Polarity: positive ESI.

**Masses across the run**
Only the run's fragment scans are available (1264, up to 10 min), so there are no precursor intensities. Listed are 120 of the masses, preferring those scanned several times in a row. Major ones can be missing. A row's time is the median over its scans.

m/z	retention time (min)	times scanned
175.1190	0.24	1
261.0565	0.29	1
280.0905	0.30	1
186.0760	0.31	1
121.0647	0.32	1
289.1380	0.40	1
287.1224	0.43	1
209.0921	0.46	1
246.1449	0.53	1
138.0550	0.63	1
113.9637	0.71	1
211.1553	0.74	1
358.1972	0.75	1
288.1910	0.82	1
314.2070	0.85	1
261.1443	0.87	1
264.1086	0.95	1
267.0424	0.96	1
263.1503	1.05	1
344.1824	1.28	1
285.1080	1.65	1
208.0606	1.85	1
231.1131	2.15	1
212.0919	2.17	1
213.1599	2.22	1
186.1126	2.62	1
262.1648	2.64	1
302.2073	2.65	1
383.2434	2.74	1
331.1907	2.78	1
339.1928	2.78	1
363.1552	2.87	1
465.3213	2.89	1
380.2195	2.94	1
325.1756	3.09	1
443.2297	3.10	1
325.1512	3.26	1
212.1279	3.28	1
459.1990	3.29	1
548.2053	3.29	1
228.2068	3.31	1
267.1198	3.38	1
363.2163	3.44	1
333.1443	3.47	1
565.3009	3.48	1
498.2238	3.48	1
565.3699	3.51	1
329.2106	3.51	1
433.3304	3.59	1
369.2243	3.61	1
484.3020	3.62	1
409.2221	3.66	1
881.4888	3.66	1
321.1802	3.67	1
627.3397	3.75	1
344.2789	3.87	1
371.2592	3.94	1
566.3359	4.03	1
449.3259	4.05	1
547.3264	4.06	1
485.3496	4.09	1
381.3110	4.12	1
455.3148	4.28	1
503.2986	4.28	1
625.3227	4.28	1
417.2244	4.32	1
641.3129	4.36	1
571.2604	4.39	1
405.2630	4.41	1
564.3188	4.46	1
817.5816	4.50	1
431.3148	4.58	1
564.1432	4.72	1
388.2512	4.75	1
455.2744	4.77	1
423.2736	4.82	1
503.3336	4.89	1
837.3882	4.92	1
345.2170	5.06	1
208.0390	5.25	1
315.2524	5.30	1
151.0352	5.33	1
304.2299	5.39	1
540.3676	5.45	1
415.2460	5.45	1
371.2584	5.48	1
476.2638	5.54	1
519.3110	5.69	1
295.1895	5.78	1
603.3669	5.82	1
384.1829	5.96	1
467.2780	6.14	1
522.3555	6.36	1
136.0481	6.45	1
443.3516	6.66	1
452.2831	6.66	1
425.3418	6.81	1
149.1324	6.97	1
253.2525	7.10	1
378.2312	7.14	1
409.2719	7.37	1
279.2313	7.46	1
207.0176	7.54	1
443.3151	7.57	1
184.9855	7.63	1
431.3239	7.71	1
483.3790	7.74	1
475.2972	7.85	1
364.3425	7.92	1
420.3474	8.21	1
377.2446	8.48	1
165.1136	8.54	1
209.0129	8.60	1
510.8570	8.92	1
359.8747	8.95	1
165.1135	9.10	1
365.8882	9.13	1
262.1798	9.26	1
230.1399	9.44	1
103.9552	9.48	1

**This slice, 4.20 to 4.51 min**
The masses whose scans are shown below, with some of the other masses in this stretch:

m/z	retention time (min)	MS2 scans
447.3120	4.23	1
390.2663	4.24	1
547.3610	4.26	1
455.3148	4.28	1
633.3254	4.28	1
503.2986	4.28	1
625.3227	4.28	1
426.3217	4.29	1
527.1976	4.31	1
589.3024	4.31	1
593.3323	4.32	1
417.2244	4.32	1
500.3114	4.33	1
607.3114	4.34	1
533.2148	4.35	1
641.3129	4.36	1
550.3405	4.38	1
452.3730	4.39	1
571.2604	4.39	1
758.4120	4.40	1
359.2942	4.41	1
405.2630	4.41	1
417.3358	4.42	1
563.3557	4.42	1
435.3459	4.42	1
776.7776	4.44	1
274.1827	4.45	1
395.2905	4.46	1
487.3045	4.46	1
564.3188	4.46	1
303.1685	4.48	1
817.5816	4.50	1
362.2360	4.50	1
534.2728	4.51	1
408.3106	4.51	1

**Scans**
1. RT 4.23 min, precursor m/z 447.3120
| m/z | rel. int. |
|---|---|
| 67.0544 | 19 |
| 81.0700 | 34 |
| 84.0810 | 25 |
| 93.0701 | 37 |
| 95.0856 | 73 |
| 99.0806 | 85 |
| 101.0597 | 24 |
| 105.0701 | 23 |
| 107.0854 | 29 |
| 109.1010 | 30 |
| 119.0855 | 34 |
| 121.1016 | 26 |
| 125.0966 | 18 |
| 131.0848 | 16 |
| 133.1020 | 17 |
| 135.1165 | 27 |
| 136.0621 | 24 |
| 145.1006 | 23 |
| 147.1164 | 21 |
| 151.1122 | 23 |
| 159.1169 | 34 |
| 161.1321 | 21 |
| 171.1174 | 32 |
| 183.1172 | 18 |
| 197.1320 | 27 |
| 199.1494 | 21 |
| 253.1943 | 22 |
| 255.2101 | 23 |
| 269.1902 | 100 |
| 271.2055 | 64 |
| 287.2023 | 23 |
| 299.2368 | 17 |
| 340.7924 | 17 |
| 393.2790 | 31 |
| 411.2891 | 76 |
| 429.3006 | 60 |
Mass differences fit H2O to 429.3006. Small ions: 171.1174 C13H15+, 161.1321 C12H17+, 159.1169 C12H15+, 151.1122 C10H15O+, 147.1164 C11H15+, 145.1006 C11H13+, 135.1165 C10H15+, 133.1020 C10H13+, 125.0966 C8H13O+, 121.1016 C9H13+, 119.0855 C9H11+, 109.1010 C8H13+, 107.0854 C8H11+, 105.0701 C8H9+, 101.0597 C5H9O2+, 99.0806 C6H11O+, 95.0856 C7H11+, 93.0701 C7H9+, 84.0810 C5H10N+, 81.0700 C6H9+, 67.0544 C5H7+. Commonly read as 84.0810 (lysine or pipecolate immonium), though other structures fit.

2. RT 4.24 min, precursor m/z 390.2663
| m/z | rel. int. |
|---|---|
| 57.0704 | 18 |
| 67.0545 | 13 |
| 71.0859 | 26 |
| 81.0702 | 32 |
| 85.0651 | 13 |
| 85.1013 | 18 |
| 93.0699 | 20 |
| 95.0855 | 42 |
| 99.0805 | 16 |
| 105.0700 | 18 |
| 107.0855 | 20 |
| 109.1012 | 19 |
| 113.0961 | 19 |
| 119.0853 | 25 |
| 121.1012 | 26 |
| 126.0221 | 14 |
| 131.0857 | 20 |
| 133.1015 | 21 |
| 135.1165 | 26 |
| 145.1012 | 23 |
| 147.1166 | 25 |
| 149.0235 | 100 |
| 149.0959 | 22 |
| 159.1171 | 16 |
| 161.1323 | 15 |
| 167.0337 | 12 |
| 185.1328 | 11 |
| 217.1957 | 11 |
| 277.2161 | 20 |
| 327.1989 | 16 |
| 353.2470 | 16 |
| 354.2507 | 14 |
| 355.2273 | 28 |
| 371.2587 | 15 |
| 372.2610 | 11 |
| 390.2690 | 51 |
Formula candidates: C20H40NO4S+, score 0.61. If right, neutral C20H39NO4S, [M+H]+. Assuming C20H40NO4S+: assigned ions: 327.1989 C18H31O3S+, 277.2161 C18H29O2+, 185.1328 C14H17+, 161.1323 C12H17+, 159.1171 C12H15+, 149.0959 C10H13O+, 147.1166 C11H15+, 145.1012 C11H13+, 135.1165 C10H15+, 133.1015 C10H13+, 131.0857 C10H11+, 126.0221 C2H8NO3S+, 121.1012 C9H13+, 119.0853 C9H11+, 113.0961 C7H13O+, 109.1012 C8H13+, 107.0855 C8H11+, 105.0700 C8H9+, 99.0805 C6H11O+, 95.0855 C7H11+, 93.0699 C7H9+, 85.1013 C6H13+, 85.0651 C5H9O+, 81.0702 C6H9+, 71.0859 C5H11+, 67.0545 C5H7+, 57.0704 C4H9+.

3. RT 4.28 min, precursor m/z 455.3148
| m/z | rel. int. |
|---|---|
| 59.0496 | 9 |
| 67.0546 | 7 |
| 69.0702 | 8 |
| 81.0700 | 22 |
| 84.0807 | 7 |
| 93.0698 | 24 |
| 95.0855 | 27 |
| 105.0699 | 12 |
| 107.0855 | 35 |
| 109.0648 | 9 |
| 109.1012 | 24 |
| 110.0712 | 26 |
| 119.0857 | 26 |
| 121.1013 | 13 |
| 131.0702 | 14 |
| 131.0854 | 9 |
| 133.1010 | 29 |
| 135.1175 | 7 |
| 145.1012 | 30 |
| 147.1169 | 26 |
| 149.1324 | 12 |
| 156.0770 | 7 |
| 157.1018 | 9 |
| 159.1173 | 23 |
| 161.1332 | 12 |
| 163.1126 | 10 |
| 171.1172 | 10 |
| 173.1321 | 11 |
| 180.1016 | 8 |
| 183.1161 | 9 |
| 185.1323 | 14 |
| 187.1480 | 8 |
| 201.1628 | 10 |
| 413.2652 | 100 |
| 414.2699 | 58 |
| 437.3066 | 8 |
Ion formula C29H43O4+; adduct and structure open. This scan alone may not settle the call. Estimated probability 0.98.
Peaks:
437.3066 C29H41O3+ loss of H2O
187.1480 C14H19+
185.1323 C14H17+
183.1161 C14H15+
173.1321 C13H17+
171.1172 C13H15+
163.1126 C11H15O+
161.1332 C12H17+
159.1173 C12H15+
157.1018 C12H13+
149.1324 C11H17+
147.1169 C11H15+
145.1012 C11H13+
135.1175 C10H15+
133.1010 C10H13+
131.0854 C10H11+
131.0702 C6H11O3+
121.1013 C9H13+
119.0857 C9H11+
109.1012 C8H13+
109.0648 C7H9O+
107.0855 C8H11+
105.0699 C8H9+
95.0855 C7H11+
93.0698 C7H9+
81.0700 C6H9+
69.0702 C5H9+
67.0546 C5H7+
59.0496 C3H7O+

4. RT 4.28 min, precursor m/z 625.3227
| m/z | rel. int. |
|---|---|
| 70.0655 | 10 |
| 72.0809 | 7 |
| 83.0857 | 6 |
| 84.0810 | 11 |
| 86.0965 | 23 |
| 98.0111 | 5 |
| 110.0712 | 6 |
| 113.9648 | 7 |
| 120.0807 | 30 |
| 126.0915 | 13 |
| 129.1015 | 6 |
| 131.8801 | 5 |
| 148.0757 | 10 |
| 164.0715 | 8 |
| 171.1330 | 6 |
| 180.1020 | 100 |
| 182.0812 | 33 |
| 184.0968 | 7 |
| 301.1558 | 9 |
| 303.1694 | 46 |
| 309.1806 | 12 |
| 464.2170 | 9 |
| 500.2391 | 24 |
C33H45N4O8+; most likely C33H44N4O8 as [M+H]+. No structure assigned. This scan alone may not settle the call. Estimated probability 0.83.
Peaks:
500.2391 C26H34N3O7+
464.2170 C26H30N3O5+
309.1806 C16H25N2O4+
303.1694 C17H23N2O3+
301.1558 C17H21N2O3+
184.0968 C9H14NO3+
182.0812 C9H12NO3+
180.1020 C10H14NO2+
164.0715 C9H10NO2+
148.0757 C9H10NO+
129.1015 C6H13N2O+
126.0915 C7H12NO+
120.0807 C8H10N+
110.0712 C5H8N3+
86.0965 C5H12N+
84.0810 C5H10N+
83.0857 C6H11+
72.0809 C4H10N+
70.0655 C4H8N+

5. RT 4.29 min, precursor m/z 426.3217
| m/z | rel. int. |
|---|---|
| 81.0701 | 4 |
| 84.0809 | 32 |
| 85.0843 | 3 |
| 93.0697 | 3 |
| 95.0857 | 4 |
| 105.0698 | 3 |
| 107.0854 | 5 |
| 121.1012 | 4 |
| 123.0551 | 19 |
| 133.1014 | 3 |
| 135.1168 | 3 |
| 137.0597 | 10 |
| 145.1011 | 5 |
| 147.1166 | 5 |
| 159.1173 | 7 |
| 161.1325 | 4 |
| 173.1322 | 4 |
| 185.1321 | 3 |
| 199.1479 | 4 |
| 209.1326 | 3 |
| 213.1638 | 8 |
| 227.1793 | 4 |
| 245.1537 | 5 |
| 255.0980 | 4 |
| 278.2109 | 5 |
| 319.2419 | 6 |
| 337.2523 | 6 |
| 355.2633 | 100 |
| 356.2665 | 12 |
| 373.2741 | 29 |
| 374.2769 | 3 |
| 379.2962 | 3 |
Ion formula C24H44NO5+; adduct and structure open. Estimated probability 1.00.
Peaks:
373.2741 C24H37O3+ loss of 2 H2O + NH3
355.2633 C24H35O2+
337.2523 C24H33O+
278.2109 C17H28NO2+
227.1793 C17H23+
213.1638 C16H21+
199.1479 C15H19+
159.1173 C12H15+
147.1166 C11H15+
145.1011 C11H13+
137.0597 C8H9O2+
107.0854 C8H11+
95.0857 C7H11+
81.0701 C6H9+

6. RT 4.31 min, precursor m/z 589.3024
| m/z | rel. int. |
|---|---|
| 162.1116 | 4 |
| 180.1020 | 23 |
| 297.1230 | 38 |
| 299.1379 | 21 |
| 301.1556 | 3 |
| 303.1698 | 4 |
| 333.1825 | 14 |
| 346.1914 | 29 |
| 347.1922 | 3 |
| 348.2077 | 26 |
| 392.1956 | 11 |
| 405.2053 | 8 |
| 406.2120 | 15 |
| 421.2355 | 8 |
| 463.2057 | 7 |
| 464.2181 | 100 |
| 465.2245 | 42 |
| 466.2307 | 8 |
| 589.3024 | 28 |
C33H41N4O6+; most likely C33H40N4O6 as [M+H]+. No structure assigned. Estimated probability 0.94.
Peaks:
589.3024 precursor
465.2245 C26H31N3O5+•
464.2181 C26H30N3O5+
406.2120 C24H28N3O3+
405.2053 C26H29O4+
392.1956 C23H26N3O3+
348.2077 C22H26N3O+
346.1914 C22H24N3O+
333.1825 C18H25N2O4+
299.1379 C17H19N2O3+
297.1230 C17H17N2O3+
180.1020 C10H14NO2+

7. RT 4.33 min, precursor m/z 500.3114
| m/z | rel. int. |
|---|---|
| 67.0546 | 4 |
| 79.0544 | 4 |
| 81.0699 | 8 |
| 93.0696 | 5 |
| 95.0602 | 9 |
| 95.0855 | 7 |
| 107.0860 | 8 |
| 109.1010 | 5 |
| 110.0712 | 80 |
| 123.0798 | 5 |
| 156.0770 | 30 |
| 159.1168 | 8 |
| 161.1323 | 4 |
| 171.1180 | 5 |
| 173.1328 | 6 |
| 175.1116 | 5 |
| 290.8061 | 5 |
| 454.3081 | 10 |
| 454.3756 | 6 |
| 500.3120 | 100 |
Formula only (level 4): C28H41N3O5, [M+H]+.
Peaks:
500.3120 precursor
454.3081 C27H40N3O3+ loss of CH2O2
175.1116 C12H15O+
173.1328 C13H17+
161.1323 C12H17+
159.1168 C12H15+
156.0770 C6H10N3O2+
123.0798 C8H11O+
110.0712 C5H8N3+
109.1010 C8H13+
107.0860 C8H11+
95.0855 C7H11+
95.0602 C5H7N2+
93.0696 C7H9+
81.0699 C6H9+
79.0544 C6H7+
67.0546 C5H7+

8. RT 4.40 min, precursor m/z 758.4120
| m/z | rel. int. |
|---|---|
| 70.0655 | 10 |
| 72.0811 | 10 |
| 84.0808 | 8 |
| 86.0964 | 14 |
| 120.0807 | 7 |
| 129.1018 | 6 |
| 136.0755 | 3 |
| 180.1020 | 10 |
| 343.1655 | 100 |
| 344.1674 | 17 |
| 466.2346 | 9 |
Small ions: 120.0807 C8H10N+, 86.0964 C5H12N+, 84.0808 C5H10N+, 72.0811 C4H10N+, 70.0655 C4H8N+.

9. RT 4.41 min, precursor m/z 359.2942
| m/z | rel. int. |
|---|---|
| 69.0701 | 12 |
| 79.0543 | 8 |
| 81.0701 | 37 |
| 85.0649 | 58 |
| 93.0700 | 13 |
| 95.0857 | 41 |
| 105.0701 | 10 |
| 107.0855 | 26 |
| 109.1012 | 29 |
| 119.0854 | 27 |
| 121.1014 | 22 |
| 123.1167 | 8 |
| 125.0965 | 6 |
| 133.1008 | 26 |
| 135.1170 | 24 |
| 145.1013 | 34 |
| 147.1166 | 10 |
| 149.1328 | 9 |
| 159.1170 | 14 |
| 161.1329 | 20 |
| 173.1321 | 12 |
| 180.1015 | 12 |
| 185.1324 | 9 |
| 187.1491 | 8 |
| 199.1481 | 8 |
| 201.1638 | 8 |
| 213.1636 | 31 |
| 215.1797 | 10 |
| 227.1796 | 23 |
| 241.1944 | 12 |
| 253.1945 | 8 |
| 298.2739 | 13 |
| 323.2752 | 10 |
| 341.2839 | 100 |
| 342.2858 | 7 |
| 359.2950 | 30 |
Ion formula C24H39O2+; adduct and structure open. Estimated probability 1.00. Class: Steroids and steroid derivatives.
Peaks:
359.2950 precursor
341.2839 C24H37O+ loss of H2O
241.1944 C18H25+
227.1796 C17H23+
215.1797 C16H23+
213.1636 C16H21+
201.1638 C15H21+
199.1481 C15H19+
187.1491 C14H19+
185.1324 C14H17+
173.1321 C13H17+
161.1329 C12H17+
159.1170 C12H15+
149.1328 C11H17+
147.1166 C11H15+
145.1013 C11H13+
135.1170 C10H15+
133.1008 C10H13+
125.0965 C8H13O+
123.1167 C9H15+
121.1014 C9H13+
119.0854 C9H11+
109.1012 C8H13+
107.0855 C8H11+
105.0701 C8H9+
95.0857 C7H11+
93.0700 C7H9+
85.0649 C5H9O+
81.0701 C6H9+
79.0543 C6H7+
69.0701 C5H9+
Chance of each structure:
CC(CCCO)C1CCC2=C3CCC4CC(O)CCC4(C)C3CC(O)C21C as [M+H-H2O]+ (0.17)
5beta-Cholane-3alpha,7alpha,12alpha,24-tetrol, CC(CCCO)C1CCC2C3C(O)CC4CC(O)CCC4(C)C3CC(O)C12C as [M+H-2H2O]+ (0.07)
something else (0.76)

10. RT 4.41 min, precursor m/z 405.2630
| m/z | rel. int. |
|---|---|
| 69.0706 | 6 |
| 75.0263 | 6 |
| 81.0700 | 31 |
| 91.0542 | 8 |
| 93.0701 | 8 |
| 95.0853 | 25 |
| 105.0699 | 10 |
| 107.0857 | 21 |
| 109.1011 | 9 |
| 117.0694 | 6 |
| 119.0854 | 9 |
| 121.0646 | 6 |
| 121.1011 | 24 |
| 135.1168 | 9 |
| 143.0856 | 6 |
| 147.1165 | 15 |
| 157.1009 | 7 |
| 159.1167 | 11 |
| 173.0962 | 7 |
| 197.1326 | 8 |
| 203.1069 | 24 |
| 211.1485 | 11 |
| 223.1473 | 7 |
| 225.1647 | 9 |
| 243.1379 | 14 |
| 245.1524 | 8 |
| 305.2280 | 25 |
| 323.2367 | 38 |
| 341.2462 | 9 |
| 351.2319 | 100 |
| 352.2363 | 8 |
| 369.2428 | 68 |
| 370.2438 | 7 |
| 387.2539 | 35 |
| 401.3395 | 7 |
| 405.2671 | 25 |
C24H37O5+; most likely C24H36O5 as [M+H]+. No structure assigned. Estimated probability 0.81. Class: Steroids and steroid derivatives.
Peaks:
405.2671 precursor
387.2539 C24H35O4+ loss of H2O
369.2428 C24H33O3+ loss of 2 H2O
351.2319 C24H31O2+ loss of 3 H2O
341.2462 C23H33O2+ loss of CH2O2 + H2O
323.2367 C23H31O+
305.2280 C23H29+
243.1379 C16H19O2+
225.1647 C17H21+
211.1485 C16H19+
203.1069 C13H15O2+
197.1326 C15H17+
173.0962 C12H13O+
159.1167 C12H15+
157.1009 C12H13+
147.1165 C11H15+
143.0856 C11H11+
135.1168 C10H15+
121.1011 C9H13+
121.0646 C8H9O+
119.0854 C9H11+
117.0694 C9H9+
109.1011 C8H13+
107.0857 C8H11+
105.0699 C8H9+
95.0853 C7H11+
93.0701 C7H9+
91.0542 C7H7+
81.0700 C6H9+
69.0706 C5H9+
Chance of each structure for C24H36O5 [M+H]+:
12alpha-hydroxy-3,7-diketocholanic acid, CC(CCC(=O)O)C1CCC2C3C(=O)CC4CC(=O)CCC4(C)C3CC(O)C12C (0.15)
3alpha,12alpha-Dihydroxy-6-oxo-5beta-chol-7-en-24-oic Acid, CC(CCC(=O)O)C1CCC2C3=CC(=O)C4CC(O)CCC4(C)C3CC(O)C21C (0.09)
6,7-diketolithocholic acid, CC(CCC(=O)O)C1CCC2C3C(=O)C(=O)C4CC(O)CCC4(C)C3CCC12C (0.04)
3alpha-Hydroxy-1,7-dioxo-5beta-cholan-24-oic Acid, CC(CCC(=O)O)C1CCC2C3C(=O)CC4CC(O)CC(=O)C4(C)C3CCC12C (0.04)
2beta,3beta-Dihydroxy-6-oxo-5alpha-chol-7-en-24-oic acid, CC(CCC(=O)O)C1CCC2C3=CC(=O)C4CC(O)C(O)CC4(C)C3CCC21C (0.03)
something else (0.65)

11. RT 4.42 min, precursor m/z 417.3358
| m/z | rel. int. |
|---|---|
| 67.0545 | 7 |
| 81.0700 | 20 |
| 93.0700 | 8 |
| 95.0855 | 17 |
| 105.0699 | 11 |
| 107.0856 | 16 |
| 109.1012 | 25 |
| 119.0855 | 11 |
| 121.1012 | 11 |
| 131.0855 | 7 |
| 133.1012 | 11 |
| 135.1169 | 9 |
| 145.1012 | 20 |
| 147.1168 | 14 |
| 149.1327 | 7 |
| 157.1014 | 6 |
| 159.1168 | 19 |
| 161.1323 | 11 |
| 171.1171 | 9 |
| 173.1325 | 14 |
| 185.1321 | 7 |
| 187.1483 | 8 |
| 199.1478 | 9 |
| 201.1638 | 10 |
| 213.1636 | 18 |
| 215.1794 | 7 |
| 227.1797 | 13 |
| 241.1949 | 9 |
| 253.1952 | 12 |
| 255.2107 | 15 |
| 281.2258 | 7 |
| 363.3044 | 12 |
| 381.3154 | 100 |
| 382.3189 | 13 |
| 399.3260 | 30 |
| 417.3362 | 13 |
Ion formula C27H45O3+; adduct and structure open. Estimated probability 1.00. Class: Steroids and steroid derivatives.
Peaks:
417.3362 precursor
399.3260 C27H43O2+ loss of H2O
381.3154 C27H41O+ loss of 2 H2O
363.3044 C27H39+ loss of 3 H2O
255.2107 C19H27+
241.1949 C18H25+
227.1797 C17H23+
215.1794 C16H23+
213.1636 C16H21+
201.1638 C15H21+
199.1478 C15H19+
187.1483 C14H19+
185.1321 C14H17+
173.1325 C13H17+
171.1171 C13H15+
161.1323 C12H17+
159.1168 C12H15+
157.1014 C12H13+
149.1327 C11H17+
147.1168 C11H15+
145.1012 C11H13+
135.1169 C10H15+
133.1012 C10H13+
131.0855 C10H11+
121.1012 C9H13+
119.0855 C9H11+
109.1012 C8H13+
107.0856 C8H11+
105.0699 C8H9+
95.0855 C7H11+
93.0700 C7H9+
81.0700 C6H9+
67.0545 C5H7+

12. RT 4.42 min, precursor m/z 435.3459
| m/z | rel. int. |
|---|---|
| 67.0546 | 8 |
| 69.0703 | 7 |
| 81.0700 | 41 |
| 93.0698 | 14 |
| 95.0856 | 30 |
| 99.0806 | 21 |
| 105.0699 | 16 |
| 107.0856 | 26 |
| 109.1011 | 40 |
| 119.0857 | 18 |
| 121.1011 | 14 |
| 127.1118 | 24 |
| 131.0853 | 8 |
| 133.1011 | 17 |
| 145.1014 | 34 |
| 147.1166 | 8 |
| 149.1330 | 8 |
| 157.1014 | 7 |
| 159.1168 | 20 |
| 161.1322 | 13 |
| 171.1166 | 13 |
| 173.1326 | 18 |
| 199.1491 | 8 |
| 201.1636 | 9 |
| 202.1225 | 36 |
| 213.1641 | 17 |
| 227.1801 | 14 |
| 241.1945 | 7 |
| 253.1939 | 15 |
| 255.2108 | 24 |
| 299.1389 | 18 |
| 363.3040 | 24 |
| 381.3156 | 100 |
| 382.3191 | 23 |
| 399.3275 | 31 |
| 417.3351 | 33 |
Ion formula C27H47O4+; adduct and structure open. Estimated probability 1.00.
Peaks:
417.3351 C27H45O3+ loss of H2O
399.3275 C27H43O2+ loss of 2 H2O
381.3156 C27H41O+ loss of 3 H2O
363.3040 C27H39+
227.1801 C17H23+
213.1641 C16H21+
201.1636 C15H21+
199.1491 C15H19+
173.1326 C13H17+
171.1166 C13H15+
161.1322 C12H17+
159.1168 C12H15+
157.1014 C12H13+
149.1330 C11H17+
147.1166 C11H15+
145.1014 C11H13+
133.1011 C10H13+
131.0853 C10H11+
127.1118 C8H15O+
121.1011 C9H13+
119.0857 C9H11+
109.1011 C8H13+
107.0856 C8H11+
105.0699 C8H9+
99.0806 C6H11O+
95.0856 C7H11+
93.0698 C7H9+
81.0700 C6H9+
69.0703 C5H9+
67.0546 C5H7+

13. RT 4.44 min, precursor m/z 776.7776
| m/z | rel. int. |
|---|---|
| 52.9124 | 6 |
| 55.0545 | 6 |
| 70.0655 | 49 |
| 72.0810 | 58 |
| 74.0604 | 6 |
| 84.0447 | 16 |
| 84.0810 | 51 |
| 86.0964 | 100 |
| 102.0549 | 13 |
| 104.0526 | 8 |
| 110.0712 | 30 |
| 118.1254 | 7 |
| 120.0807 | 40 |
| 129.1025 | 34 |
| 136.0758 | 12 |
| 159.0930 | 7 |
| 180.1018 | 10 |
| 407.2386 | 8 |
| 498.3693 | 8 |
Small ions: 136.0758 C8H10NO+, 129.1025 C6H13N2O+, 120.0807 C8H10N+, 110.0712 C5H8N3+, 102.0549 C4H8NO2+, 86.0964 C5H12N+, 84.0810 C5H10N+, 84.0447 C4H6NO+, 74.0604 C3H8NO+, 72.0810 C4H10N+, 70.0655 C4H8N+, 55.0545 C4H7+. Commonly read as 120.0807 (phenylalanine immonium), 110.0712 (histidine immonium), 86.0964 (leucine or isoleucine immonium), though other structures fit.

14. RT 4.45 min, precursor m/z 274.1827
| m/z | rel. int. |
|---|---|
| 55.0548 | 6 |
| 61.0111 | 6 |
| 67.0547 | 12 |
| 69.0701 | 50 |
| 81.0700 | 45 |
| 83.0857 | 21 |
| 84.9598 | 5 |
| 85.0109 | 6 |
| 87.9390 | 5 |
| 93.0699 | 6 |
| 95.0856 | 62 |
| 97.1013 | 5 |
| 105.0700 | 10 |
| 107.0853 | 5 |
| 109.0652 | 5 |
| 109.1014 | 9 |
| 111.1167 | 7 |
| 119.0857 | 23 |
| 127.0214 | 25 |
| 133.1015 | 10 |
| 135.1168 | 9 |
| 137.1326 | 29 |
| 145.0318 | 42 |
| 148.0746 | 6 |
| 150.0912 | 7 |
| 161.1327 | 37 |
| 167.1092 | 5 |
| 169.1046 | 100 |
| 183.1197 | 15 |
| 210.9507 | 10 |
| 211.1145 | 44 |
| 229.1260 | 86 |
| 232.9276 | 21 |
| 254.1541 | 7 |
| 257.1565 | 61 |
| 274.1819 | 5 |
Ion formula C14H28NO2S+; adduct and structure open. Estimated probability 0.93.
Peaks:
274.1819 precursor
257.1565 C14H25O2S+ loss of NH3
229.1260 C12H21O2S+ loss of C2H7N
211.1145 C12H19OS+
183.1197 C11H19S+ loss of C3H9NO2
169.1046 C10H17S+
161.1327 C12H17+
150.0912 C9H12NO+
145.0318 C6H9O2S+
137.1326 C10H17+
135.1168 C10H15+
133.1015 C10H13+
127.0214 C6H7OS+
119.0857 C9H11+
111.1167 C8H15+
109.1014 C8H13+
109.0652 C7H9O+
107.0853 C8H11+
105.0700 C8H9+
97.1013 C7H13+
95.0856 C7H11+
93.0699 C7H9+
85.0109 C4H5S+
83.0857 C6H11+
81.0700 C6H9+
69.0701 C5H9+
67.0547 C5H7+
61.0111 C2H5S+
55.0548 C4H7+

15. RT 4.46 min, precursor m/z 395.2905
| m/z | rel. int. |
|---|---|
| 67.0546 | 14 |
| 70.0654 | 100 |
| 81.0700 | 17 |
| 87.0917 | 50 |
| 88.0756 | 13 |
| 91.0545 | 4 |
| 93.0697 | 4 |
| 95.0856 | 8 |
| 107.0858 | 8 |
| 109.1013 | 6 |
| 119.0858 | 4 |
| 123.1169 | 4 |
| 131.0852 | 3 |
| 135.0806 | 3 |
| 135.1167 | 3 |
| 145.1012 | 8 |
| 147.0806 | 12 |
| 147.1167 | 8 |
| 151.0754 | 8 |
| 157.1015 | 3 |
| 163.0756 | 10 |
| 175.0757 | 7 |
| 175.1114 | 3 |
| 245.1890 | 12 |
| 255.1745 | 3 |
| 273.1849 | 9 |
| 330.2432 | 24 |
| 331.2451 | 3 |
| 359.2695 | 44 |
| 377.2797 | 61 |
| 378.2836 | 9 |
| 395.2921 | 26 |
C22H39N2O4+; most likely C22H38N2O4 as [M+H]+. No structure assigned. Estimated probability 0.83.
Peaks:
395.2921 precursor
377.2797 C22H37N2O3+ loss of H2O
359.2695 C22H35N2O2+ loss of 2 H2O
330.2432 C21H32NO2+
245.1890 C17H25O+
175.0757 C11H11O2+
163.0756 C10H11O2+
151.0754 C9H11O2+
147.1167 C11H15+
147.0806 C10H11O+
145.1012 C11H13+
109.1013 C8H13+
107.0858 C8H11+
95.0856 C7H11+
88.0756 C4H10NO+
87.0917 C4H11N2+
81.0700 C6H9+
70.0654 C4H8N+
67.0546 C5H7+

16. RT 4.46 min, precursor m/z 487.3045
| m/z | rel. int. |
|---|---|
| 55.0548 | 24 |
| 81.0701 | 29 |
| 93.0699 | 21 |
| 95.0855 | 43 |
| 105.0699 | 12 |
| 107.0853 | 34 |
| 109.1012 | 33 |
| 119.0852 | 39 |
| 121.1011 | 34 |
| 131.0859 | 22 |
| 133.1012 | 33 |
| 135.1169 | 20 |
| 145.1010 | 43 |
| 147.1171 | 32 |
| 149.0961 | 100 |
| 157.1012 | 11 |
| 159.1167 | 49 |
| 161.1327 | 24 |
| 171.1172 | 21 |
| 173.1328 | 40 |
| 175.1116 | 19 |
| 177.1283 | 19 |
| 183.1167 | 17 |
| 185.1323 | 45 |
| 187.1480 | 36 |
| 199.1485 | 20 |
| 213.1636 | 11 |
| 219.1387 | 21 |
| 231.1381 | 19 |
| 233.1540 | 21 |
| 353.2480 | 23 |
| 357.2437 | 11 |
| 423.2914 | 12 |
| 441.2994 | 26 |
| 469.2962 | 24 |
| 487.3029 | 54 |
Ion formula C29H43O6+; adduct and structure open. Estimated probability 1.00.
Peaks:
487.3029 precursor
469.2962 C29H41O5+ loss of H2O
441.2994 C28H41O4+ loss of CH2O2
423.2914 C28H39O3+ loss of CH2O2 + H2O
357.2437 C23H33O3+
353.2480 C24H33O2+
233.1540 C15H21O2+
231.1381 C15H19O2+
219.1387 C14H19O2+
213.1636 C16H21+
199.1485 C15H19+
187.1480 C14H19+
185.1323 C14H17+
183.1167 C14H15+
177.1283 C12H17O+
175.1116 C12H15O+
173.1328 C13H17+
171.1172 C13H15+
161.1327 C12H17+
159.1167 C12H15+
157.1012 C12H13+
149.0961 C10H13O+
147.1171 C11H15+
145.1010 C11H13+
135.1169 C10H15+
133.1012 C10H13+
131.0859 C10H11+
121.1011 C9H13+
119.0852 C9H11+
109.1012 C8H13+
107.0853 C8H11+
105.0699 C8H9+
95.0855 C7H11+
93.0699 C7H9+
81.0701 C6H9+
55.0548 C4H7+

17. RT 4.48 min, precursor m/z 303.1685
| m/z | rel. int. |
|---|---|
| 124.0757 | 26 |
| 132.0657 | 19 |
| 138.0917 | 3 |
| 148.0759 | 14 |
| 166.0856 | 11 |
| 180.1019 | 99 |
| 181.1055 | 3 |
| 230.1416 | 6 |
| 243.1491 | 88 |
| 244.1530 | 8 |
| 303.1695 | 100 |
C17H23N2O3+; most likely C17H22N2O3 as [M+H]+. No structure assigned. Estimated probability 0.89.
Peaks:
303.1695 precursor
243.1491 C15H19N2O+ loss of C2H4O2
180.1019 C10H14NO2+
166.0856 C9H12NO2+
148.0759 C9H10NO+
132.0657 C5H10NO3+
124.0757 C7H10NO+
Chance of each structure for C17H22N2O3 [M+H]+:
CCC1=C(C)C(=O)NC1=Cc1[nH]c(C)c(CCC(=O)O)c1C (0.17)
CCC1=C(C)C(=O)NC1=Cc1[nH]c(C)c(CC(=O)OC)c1C (0.04)
C=CC1=C(C)C(Cc2[nH]cc(CCC(=O)OC)c2C)NC1=O (0.04)
something else (0.75)

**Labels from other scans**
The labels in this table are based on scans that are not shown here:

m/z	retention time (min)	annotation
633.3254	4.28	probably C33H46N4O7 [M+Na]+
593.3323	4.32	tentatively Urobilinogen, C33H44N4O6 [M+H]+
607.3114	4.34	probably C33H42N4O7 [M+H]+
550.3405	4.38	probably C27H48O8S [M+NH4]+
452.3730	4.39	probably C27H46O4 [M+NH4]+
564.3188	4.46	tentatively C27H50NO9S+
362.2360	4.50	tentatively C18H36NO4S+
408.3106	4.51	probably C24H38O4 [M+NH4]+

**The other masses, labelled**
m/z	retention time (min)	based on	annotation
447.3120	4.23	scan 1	unassigned
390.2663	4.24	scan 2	unassigned
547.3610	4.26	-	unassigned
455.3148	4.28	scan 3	probably C29H43O4+
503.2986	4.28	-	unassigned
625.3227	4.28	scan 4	probably C33H44N4O8 [M+H]+
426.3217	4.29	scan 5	C24H44NO5+
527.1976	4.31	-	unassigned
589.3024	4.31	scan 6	probably C33H40N4O6 [M+H]+
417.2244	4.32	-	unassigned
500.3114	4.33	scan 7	probably C28H41N3O5 [M+H]+
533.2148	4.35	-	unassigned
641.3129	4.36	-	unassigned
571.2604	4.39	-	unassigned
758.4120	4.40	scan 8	unassigned
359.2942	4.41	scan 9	C24H39O2+
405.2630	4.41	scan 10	probably C24H36O5 [M+H]+
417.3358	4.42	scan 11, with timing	probably [M+H-H2O]+ of the molecule that gives 452.3730 (C27H46O4)
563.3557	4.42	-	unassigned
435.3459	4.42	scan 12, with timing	probably [M+H]+ of the molecule that gives 452.3730 (C27H46O4)
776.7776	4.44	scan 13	unassigned
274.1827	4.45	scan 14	C14H28NO2S+
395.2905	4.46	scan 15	probably C22H38N2O4 [M+H]+
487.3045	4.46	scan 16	C29H43O6+
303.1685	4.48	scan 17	probably C17H22N2O3 [M+H]+
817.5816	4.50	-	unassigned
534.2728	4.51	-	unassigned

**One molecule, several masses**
- At 4.39 min, 3 masses probably come from one molecule, C27H46O4: 452.3730 [M+NH4]+, 435.3459 [M+H]+ and 417.3358 [M+H-H2O]+.